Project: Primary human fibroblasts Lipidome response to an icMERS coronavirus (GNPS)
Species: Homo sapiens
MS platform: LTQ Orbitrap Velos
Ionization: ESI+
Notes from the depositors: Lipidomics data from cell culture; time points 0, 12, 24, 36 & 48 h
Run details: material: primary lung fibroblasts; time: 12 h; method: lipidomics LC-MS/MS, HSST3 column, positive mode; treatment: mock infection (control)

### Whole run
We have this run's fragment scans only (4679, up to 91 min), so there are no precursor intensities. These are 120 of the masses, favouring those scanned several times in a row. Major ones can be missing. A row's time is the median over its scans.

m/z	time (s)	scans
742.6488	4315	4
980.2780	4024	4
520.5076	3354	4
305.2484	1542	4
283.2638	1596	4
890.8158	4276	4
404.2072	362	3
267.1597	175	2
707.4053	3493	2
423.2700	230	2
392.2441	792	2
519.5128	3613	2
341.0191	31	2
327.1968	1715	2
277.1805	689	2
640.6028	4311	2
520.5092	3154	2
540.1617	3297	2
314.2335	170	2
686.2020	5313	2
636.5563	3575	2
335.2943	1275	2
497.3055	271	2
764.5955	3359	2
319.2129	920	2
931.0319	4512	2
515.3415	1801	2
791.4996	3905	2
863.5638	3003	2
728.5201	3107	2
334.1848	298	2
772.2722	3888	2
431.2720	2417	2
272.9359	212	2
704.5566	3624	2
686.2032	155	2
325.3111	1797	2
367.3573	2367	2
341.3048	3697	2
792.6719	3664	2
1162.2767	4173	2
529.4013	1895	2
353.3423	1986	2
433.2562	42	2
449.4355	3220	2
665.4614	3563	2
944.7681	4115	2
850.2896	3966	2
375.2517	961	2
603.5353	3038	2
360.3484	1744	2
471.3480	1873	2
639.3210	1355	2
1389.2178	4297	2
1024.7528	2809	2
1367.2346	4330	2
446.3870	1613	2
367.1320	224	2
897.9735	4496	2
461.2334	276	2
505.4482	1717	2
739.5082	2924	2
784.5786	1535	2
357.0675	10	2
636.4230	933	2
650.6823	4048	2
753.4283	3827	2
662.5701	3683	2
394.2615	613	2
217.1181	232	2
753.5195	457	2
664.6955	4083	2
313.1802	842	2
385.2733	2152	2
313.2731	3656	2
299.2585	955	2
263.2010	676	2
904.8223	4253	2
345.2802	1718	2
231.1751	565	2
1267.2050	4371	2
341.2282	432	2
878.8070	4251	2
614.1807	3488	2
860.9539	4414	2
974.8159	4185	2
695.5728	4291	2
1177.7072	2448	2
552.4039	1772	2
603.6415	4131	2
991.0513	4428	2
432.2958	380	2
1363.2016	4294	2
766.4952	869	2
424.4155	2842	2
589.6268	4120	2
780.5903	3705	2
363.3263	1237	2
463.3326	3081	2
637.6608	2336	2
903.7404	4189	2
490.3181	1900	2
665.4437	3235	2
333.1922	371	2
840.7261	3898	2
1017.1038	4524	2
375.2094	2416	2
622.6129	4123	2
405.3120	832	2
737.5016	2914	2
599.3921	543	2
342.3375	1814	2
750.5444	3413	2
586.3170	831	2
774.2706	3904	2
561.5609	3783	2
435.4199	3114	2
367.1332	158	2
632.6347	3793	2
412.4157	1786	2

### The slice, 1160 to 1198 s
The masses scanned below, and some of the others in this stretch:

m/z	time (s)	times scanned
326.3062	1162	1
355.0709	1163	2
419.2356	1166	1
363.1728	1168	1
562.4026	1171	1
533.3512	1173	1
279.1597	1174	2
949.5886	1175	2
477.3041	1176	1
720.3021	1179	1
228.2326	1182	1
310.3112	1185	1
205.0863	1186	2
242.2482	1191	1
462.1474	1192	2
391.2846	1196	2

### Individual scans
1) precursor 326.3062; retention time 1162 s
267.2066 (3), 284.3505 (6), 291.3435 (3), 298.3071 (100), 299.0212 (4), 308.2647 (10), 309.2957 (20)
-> Ion formula probably C20H40NO2+. A better scan would help confirm this.

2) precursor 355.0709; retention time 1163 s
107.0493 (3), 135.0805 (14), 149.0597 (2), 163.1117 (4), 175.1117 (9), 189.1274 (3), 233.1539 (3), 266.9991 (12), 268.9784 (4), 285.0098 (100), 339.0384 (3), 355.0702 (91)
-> Reads as siloxane background ion.

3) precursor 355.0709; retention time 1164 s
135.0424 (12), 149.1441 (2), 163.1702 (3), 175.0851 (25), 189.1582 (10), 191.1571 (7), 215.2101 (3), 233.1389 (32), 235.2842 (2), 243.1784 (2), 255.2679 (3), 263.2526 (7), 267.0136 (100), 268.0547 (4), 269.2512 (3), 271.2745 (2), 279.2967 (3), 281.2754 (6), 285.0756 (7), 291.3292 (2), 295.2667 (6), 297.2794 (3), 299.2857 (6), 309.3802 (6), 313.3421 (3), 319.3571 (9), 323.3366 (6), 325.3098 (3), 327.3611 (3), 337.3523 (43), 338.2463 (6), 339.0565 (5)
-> Reads as siloxane background ion. A better scan would help confirm this.

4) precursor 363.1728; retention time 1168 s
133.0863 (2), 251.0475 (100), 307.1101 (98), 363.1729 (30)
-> C20H28O4P+; most likely C20H27O4P as [M+H]+. No structure assigned. Likely class: Organic phosphoric acids and derivatives.
Peak formulas, by exact mass:
251.0475: C12H12O4P+
307.1101: C16H20O4P+
363.1729: C20H28O4P+ precursor
Chance of each structure for C20H27O4P [M+H]+:
bis(4-tert-butylphenyl) hydrogen phosphate, CC(C)(C)c1ccc(OP(=O)(O)Oc2ccc(C(C)(C)C)cc2)cc1, p=0.28
bis(2-tert-butylphenyl) hydrogen phosphate, CC(C)(C)c1ccccc1OP(=O)(O)Oc1ccccc1C(C)(C)C, p=0.08
not listed, p=0.64

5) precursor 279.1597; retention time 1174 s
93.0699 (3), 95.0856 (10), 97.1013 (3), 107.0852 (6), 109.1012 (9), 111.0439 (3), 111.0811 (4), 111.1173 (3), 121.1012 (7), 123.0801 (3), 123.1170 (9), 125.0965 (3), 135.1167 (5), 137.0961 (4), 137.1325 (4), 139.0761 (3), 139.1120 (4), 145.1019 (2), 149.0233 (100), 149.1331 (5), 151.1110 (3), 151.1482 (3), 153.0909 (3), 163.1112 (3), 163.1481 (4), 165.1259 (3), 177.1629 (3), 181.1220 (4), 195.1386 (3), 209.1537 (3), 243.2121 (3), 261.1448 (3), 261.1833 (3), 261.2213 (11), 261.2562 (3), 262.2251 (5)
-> C16H23O4+; most likely C16H22O4 as [M+H]+. No structure assigned.
Peak formulas, by exact mass:
95.0856: C7H11+
107.0852: C8H11+
109.1012: C8H13+
121.1012: C9H13+
123.1170: C9H15+
135.1167: C10H15+
137.0961: C9H13O+
137.1325: C10H17+
149.0233: C8H5O3+
149.1331: C11H17+

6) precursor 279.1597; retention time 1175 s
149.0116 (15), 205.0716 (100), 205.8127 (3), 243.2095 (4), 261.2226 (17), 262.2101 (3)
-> The ion is C16H23O4+. A better scan would help confirm this. Some main peaks are unassigned, so the spectrum may be mixed.

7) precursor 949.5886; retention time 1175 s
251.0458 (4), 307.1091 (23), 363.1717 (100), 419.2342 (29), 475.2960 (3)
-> Ion formula probably C56H87O8P2+.

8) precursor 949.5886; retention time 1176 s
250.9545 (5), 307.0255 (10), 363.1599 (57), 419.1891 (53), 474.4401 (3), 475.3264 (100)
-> Ion formula probably C56H87O8P2+. A better scan would help confirm this.
Peak formulas, by exact mass:
363.1599: C23H23O4+
419.1891: C23H33O3P2+
Chance of each structure for C28H43O4P [2M+H]+:
bis(2,4-ditert-butylphenyl) hydrogen phosphate, CC(C)(C)c1ccc(OP(=O)(O)Oc2ccc(C(C)(C)C)cc2C(C)(C)C)c(C(C)(C)C)c1, p=0.29
bis(2,6-ditert-butylphenyl) hydrogen phosphate, CC(C)(C)c1cccc(C(C)(C)C)c1OP(=O)(O)Oc1c(C(C)(C)C)cccc1C(C)(C)C, p=0.03
not listed, p=0.68

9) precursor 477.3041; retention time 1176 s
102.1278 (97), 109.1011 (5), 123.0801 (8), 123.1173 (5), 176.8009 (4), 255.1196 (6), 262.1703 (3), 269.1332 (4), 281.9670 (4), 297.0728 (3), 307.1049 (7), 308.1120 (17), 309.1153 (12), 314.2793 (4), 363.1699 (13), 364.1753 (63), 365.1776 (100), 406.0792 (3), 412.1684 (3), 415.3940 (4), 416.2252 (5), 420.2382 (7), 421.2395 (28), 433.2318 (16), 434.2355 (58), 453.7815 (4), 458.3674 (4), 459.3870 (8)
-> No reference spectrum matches. No confident formula. Mass differences fit C4H8 to 421.2395. Small ions: 123.1173 C9H15+, 102.1278 C6H16N+.

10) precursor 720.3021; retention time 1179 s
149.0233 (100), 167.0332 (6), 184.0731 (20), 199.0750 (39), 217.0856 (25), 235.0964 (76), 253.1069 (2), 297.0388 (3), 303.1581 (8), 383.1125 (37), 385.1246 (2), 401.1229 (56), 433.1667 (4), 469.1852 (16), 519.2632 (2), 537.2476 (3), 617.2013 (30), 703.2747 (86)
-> Ion formula probably C39H46NO12+.
Peak formulas, by exact mass:
149.0233: C8H5O3+
167.0332: C8H7O4+
199.0750: C13H11O2+
217.0856: C13H13O3+
235.0964: C13H15O4+
303.1581: C18H23O4+
383.1125: C21H19O7+
401.1229: C21H21O8+
469.1852: C26H29O8+
617.2013: C34H33O11+
703.2747: C39H43O12+

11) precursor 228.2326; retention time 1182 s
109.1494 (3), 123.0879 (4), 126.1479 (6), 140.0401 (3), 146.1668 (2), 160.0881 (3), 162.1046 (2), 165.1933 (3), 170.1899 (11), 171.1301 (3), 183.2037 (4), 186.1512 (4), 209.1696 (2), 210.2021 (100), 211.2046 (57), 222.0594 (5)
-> Ion formula probably C14H30NO+.

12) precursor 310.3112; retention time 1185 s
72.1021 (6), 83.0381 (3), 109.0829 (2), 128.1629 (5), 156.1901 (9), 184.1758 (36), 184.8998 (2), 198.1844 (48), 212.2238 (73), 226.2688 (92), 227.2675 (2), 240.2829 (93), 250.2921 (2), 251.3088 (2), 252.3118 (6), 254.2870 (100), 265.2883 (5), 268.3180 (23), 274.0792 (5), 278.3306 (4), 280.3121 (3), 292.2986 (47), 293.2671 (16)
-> Ion formula probably C20H40NO+. Some main peaks are unassigned, so the spectrum may be mixed.

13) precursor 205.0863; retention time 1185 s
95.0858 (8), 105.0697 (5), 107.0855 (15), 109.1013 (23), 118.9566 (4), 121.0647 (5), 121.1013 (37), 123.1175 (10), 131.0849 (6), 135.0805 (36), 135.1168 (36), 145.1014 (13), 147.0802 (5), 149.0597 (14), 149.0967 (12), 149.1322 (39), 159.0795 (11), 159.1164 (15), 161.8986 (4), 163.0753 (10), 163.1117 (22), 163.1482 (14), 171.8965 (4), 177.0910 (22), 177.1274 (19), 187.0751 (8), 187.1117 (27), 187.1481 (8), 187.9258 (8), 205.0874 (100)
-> The ion is C12H13O3+.

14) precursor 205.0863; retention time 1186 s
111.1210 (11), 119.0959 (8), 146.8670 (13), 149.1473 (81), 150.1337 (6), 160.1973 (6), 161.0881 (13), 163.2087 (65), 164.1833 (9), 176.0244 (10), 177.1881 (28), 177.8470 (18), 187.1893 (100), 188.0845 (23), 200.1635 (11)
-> The ion is C12H13O3+. A better scan would help confirm this. Some main peaks are unassigned, so the spectrum may be mixed.

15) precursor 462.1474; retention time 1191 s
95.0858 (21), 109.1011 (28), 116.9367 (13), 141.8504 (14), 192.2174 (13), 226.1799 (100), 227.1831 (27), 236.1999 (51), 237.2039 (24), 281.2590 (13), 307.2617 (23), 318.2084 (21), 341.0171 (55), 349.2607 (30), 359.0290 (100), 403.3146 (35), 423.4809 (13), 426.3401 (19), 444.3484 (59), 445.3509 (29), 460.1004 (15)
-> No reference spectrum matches. No confident formula. Small ions: 109.1011 C8H13+, 95.0858 C7H11+.

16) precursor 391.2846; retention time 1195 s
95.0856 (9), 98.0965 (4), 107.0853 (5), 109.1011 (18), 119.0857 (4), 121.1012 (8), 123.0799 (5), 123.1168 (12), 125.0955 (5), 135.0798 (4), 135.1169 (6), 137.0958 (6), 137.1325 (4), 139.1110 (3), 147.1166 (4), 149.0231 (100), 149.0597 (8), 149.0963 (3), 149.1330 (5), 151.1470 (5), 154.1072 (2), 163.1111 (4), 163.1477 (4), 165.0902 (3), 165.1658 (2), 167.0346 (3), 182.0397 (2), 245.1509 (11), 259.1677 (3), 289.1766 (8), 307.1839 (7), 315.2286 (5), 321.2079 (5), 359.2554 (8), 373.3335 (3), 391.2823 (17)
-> [M+H]+ of C24H38O4; probably Dioctyl Phthalate, CCCCCCCCOC(=O)c1ccccc1C(=O)OCCCCCCCC or a near isomer.
Peak formulas, by exact mass:
95.0856: C7H11+
107.0853: C8H11+
109.1011: C8H13+
119.0857: C9H11+
121.1012: C9H13+
123.0799: C8H11O+
123.1168: C9H15+
125.0955: C8H13O+
135.1169: C10H15+
137.0958: C9H13O+
149.0231: C8H5O3+
149.0597: C9H9O2+
149.1330: C11H17+
151.1470: C11H19+
321.2079: C19H29O4+
391.2823: C24H39O4+ precursor
Chance of each structure for C24H38O4 [M+H]+:
Dioctyl Phthalate, CCCCCCCCOC(=O)c1ccccc1C(=O)OCCCCCCCC, p=0.15
dimethyl docosa-10,12-diynedioate, COC(=O)CCCCCCCCC#CC#CCCCCCCCCC(=O)OC, p=0.05
not listed, p=0.80

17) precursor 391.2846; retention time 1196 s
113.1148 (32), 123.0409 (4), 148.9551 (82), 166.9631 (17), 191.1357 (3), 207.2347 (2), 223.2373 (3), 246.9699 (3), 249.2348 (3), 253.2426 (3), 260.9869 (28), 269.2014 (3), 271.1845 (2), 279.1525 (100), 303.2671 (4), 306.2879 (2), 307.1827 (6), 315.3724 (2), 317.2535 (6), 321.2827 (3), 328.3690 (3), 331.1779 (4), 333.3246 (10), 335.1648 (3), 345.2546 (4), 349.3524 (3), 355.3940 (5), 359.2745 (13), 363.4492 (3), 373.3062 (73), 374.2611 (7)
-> The ion is C24H39O4+. A better scan would help confirm this. Some main peaks are unassigned, so the spectrum may be mixed.

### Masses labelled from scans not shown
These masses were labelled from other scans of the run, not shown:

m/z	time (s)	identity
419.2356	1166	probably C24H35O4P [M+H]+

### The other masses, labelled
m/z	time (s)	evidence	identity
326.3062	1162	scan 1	tentatively C20H40NO2+
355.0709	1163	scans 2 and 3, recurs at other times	probably a siloxane background ion (perhaps background, or a peak's tail)
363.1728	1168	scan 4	probably C20H27O4P [M+H]+
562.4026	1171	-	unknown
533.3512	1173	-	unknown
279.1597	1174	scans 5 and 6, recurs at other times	probably C16H22O4 [M+H]+ (perhaps background, or a peak's tail)
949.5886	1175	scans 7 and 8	tentatively C56H87O8P2+
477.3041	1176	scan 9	unknown
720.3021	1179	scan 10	tentatively C39H46NO12+
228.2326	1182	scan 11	tentatively C14H30NO+
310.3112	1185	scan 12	tentatively C20H40NO+ (the spectrum may be mixed)
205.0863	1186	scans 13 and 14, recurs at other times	probably C12H13O3+ (perhaps background, or a peak's tail)
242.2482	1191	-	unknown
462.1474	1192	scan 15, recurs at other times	unknown (perhaps background, or a peak's tail)
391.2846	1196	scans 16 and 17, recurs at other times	likely Dioctyl Phthalate or an isomer, C24H38O4 [M+H]+, usually a lab contaminant (perhaps background, or a peak's tail)